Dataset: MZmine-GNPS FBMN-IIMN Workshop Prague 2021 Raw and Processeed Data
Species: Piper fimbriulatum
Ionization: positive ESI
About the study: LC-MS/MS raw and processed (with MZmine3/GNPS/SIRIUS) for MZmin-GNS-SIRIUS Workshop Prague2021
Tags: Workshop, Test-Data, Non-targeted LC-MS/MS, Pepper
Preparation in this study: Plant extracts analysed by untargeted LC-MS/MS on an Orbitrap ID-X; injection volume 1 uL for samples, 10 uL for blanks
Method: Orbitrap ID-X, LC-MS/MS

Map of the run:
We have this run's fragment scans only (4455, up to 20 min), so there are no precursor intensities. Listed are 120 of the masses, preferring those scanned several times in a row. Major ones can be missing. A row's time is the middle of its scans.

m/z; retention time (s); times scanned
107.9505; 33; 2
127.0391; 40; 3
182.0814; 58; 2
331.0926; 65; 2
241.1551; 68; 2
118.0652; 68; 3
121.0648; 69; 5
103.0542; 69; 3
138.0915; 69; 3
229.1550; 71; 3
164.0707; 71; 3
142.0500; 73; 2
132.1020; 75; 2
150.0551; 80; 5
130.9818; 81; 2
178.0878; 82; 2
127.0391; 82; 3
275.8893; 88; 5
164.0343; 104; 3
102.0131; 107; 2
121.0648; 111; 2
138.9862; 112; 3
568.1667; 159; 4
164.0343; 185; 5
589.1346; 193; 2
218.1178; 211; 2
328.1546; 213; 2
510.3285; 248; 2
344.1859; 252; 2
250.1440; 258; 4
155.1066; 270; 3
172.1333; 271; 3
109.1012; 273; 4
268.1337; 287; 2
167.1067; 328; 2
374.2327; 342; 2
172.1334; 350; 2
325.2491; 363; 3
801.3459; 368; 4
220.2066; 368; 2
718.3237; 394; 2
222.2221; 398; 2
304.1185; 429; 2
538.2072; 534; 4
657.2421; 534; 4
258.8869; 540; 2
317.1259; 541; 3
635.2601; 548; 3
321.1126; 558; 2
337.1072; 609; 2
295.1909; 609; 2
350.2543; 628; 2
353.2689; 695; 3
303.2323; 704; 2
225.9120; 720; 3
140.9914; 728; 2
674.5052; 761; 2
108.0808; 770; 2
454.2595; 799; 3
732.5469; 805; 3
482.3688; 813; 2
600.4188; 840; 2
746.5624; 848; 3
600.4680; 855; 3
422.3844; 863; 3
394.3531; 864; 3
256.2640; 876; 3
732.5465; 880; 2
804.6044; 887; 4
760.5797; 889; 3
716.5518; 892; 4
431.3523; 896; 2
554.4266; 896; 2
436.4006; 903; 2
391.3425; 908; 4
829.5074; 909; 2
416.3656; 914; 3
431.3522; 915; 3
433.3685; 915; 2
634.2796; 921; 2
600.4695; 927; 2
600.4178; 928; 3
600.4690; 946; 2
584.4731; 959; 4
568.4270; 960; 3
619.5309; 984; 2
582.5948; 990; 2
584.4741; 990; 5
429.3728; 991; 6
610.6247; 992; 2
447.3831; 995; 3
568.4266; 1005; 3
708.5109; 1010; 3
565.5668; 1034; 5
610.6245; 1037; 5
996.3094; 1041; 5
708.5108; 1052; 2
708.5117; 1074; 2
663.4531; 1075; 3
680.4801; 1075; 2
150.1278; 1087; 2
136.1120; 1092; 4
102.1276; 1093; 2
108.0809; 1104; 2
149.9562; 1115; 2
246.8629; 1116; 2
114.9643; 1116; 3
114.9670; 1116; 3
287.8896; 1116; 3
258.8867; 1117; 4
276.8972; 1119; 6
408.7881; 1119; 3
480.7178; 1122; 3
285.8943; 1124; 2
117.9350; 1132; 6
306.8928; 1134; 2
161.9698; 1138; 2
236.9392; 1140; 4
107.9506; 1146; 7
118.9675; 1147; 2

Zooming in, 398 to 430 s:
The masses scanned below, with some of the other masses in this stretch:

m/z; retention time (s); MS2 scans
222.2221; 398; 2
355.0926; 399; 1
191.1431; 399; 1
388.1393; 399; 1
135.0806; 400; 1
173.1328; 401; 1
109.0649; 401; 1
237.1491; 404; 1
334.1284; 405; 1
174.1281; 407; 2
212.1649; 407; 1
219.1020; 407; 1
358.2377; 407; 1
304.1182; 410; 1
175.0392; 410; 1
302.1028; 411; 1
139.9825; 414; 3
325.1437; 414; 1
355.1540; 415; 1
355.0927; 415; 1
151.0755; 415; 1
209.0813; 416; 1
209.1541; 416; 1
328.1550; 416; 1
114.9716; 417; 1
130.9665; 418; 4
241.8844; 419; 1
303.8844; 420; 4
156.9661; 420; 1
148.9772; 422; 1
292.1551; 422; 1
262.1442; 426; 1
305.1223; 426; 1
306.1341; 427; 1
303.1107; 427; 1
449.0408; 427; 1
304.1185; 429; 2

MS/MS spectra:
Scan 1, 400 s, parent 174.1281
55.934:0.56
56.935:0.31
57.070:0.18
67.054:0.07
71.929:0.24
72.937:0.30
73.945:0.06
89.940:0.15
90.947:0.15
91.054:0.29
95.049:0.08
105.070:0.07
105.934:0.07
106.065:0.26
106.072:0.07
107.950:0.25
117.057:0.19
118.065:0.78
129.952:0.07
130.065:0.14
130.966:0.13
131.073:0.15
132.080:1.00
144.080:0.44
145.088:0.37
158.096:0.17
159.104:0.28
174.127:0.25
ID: Losses from the precursor: C3H6 to 132.080, C4H8 to 118.065, C5H8 to 106.065. Ion C12H16N+, likely [M+H]+ of C12H15N; structure open. Confidence 0.80.
Structure candidates for C12H15N [M+H]+, most likely first:
- 2,2,4-Trimethyl-1,2-dihydroquinoline, CC1=CC(C)(C)Nc2ccccc21 (45%)
- 2,2,3-trimethyl-1H-quinoline, CC1=Cc2ccccc2NC1(C)C (6%)
- something else (49%)

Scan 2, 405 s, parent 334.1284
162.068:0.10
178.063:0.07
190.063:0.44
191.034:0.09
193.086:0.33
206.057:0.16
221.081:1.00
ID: The ion is C17H20NO6+. Confidence 1.00.

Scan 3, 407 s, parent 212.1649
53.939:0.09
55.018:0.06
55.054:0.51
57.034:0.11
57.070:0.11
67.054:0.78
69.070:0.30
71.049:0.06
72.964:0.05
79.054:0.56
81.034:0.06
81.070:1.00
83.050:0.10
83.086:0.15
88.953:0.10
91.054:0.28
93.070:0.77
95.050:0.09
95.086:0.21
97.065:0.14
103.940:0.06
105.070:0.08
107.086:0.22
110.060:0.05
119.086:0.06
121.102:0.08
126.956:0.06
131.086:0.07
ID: The ion is C12H22NO2+. Confidence 1.00.
Structure candidates, most likely first:
- 12-amino-12-oxododecanoic acid, NC(=O)CCCCCCCCCCC(=O)O as [M+H-H2O]+ (in silico) (6%)
- azacyclotridecane-2,13-dione, O=C1CCCCCCCCCCC(=O)N1 as [M+H]+ (6%)
- something else (88%)

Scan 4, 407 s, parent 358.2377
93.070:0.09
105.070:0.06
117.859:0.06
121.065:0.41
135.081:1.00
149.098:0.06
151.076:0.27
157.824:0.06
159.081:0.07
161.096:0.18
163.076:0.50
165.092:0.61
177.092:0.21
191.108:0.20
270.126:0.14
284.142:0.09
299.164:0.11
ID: Losses from the precursor: C3H9N to 299.164. Low-mass fragments fit 105.070 C8H9+, 93.070 C7H9+. Formula: undetermined. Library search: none.

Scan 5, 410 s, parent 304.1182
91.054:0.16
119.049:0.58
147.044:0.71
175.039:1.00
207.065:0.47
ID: The ion is C16H18NO5+. Confidence 1.00. Class: Cinnamic acids and derivatives.

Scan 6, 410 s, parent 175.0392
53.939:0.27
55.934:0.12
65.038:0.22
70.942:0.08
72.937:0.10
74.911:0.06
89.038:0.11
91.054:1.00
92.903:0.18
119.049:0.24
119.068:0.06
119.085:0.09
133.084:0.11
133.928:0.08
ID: Losses from the precursor: C3H2O3 to 89.038. Ion formula probably C10H7O3+. Possibly formed in the source. Confidence 0.87.

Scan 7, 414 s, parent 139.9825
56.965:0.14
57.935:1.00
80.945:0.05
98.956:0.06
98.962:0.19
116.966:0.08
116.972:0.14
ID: Reads as inorganic or metal-containing ion. Confidence 0.80.

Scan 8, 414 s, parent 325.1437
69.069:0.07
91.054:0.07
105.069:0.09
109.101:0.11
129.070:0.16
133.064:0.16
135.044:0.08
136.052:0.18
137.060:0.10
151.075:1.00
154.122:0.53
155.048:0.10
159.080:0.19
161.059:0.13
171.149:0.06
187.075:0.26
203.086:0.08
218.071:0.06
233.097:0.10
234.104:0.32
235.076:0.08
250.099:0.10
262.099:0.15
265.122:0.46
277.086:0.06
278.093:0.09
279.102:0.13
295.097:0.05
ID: The ion is C20H21O4+. Confidence 1.00.

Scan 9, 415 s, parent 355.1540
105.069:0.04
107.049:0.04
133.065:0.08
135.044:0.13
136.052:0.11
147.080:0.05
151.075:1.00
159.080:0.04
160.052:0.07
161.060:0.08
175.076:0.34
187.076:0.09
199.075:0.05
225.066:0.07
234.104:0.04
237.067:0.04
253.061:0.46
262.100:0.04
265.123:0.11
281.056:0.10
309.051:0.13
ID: The ion is C21H23O5+. Confidence 0.99.

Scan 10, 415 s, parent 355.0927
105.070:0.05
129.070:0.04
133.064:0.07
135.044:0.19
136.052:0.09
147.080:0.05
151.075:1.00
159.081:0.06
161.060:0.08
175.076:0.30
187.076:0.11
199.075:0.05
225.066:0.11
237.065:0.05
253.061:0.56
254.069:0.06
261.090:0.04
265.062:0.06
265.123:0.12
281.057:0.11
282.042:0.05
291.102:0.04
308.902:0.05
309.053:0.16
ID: Reads as calcium adduct ion (CaC12H19N4O6+). Confidence 0.51.

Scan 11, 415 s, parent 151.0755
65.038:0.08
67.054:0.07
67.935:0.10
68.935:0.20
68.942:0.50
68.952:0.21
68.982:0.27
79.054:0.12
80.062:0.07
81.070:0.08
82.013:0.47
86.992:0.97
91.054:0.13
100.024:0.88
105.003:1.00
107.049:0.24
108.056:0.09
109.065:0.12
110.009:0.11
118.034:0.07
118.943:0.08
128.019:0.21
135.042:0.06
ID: Losses from the precursor: C2H2O to 109.065, C2H4O2 to 91.054. The ion is C9H11O2+. Some main peaks are unassigned, so the spectrum may be mixed.

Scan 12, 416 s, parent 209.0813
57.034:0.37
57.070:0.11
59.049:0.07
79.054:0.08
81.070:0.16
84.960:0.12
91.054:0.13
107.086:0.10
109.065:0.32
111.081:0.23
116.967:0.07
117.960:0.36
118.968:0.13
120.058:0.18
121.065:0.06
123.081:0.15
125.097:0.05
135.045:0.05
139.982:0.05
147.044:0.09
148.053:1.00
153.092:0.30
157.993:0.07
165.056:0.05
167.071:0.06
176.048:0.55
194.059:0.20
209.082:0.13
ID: Losses from the precursor: C3H2O3 to 123.081. The ion is C11H13O4+. This scan alone may not settle the call.

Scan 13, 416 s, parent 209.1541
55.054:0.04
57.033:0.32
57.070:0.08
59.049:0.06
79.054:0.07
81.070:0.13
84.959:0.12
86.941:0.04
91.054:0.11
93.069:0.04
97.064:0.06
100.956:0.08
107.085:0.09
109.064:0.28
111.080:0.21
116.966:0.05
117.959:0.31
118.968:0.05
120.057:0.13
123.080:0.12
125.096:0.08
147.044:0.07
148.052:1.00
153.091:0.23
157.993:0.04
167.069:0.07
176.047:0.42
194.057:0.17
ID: Losses from the precursor: C4H8 to 153.091. Ion C13H21O2+, likely [M+H]+ of C13H20O2; structure open. Some main peaks are unassigned, so the spectrum may be mixed.

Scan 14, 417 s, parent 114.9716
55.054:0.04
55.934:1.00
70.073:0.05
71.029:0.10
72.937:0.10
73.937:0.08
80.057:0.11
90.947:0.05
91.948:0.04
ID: Reads as iron adduct ion (FeC2H5NO+). Confidence 0.97.

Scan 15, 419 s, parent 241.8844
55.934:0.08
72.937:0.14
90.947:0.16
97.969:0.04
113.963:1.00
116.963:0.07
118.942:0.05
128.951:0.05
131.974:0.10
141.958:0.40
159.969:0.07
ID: Reads as inorganic or metal-containing ion. Confidence 0.80.

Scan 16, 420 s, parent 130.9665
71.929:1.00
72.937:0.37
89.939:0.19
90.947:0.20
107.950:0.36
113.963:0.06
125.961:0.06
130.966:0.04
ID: Reads as inorganic or metal-containing ion. Confidence 0.80.

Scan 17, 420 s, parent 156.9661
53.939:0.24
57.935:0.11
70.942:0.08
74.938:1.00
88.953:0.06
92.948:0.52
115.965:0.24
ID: Reads as inorganic or metal-containing ion. Confidence 0.80.

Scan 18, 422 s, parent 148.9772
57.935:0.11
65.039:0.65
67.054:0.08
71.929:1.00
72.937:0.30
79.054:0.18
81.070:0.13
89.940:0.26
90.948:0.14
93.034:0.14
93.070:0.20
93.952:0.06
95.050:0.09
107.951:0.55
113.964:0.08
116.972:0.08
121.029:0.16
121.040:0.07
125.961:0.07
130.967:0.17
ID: Reads as inorganic or metal-containing ion. Confidence 0.80.

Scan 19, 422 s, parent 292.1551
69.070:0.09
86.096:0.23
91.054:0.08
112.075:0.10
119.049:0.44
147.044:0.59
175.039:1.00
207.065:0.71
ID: [M+H]+ of C16H21NO4, probably COc1cc(C=CC(=O)N2CCCCC2)cc(OC)c1O. Confidence 0.77.
Structure candidates for C16H21NO4 [M+H]+, most likely first:
- COc1cc(C=CC(=O)N2CCCCC2)cc(OC)c1O (77%)
- something else (23%)

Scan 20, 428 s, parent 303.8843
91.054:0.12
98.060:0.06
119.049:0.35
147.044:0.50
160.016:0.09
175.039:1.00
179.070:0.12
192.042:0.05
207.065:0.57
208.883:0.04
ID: Reads as inorganic or metal-containing ion. This scan alone may not settle the call. Confidence 0.78.

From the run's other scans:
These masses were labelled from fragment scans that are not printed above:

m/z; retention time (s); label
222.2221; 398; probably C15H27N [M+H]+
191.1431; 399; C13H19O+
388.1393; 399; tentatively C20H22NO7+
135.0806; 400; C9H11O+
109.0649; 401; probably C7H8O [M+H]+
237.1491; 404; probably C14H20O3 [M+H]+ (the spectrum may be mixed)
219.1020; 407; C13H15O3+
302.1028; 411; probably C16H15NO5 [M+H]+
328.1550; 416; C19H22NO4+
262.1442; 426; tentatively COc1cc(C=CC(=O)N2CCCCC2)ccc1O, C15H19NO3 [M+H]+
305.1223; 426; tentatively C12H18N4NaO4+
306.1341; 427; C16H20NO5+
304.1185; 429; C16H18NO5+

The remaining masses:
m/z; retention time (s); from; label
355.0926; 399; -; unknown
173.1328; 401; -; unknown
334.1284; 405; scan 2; C17H20NO6+
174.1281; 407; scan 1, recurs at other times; probably C12H15N [M+H]+ (perhaps background, or a peak's tail)
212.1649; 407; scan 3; C12H22NO2+
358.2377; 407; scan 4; unknown
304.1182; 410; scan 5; C16H18NO5+
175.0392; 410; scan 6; tentatively C10H7O3+
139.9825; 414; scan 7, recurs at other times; probably an inorganic or metal-containing ion (perhaps background, or a peak's tail)
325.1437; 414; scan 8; C20H21O4+
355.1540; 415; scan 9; C21H23O5+
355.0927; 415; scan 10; probably a calcium adduct ion
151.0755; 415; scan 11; probably C9H11O2+ (the spectrum may be mixed)
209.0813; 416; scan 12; probably C11H13O4+
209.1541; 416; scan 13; probably C13H20O2 [M+H]+ (the spectrum may be mixed)
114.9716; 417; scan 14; probably an iron adduct ion
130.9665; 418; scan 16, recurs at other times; probably an inorganic or metal-containing ion (perhaps background, or a peak's tail)
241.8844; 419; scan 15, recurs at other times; probably an inorganic or metal-containing ion (perhaps background, or a peak's tail)
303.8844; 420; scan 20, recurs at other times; probably an inorganic or metal-containing ion (perhaps background, or a peak's tail)
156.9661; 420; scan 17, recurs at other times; probably an inorganic or metal-containing ion (perhaps background, or a peak's tail)
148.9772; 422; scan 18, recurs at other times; probably an inorganic or metal-containing ion (perhaps background, or a peak's tail)
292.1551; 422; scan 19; likely COc1cc(C=CC(=O)N2CCCCC2)cc(OC)c1O, C16H21NO4 [M+H]+
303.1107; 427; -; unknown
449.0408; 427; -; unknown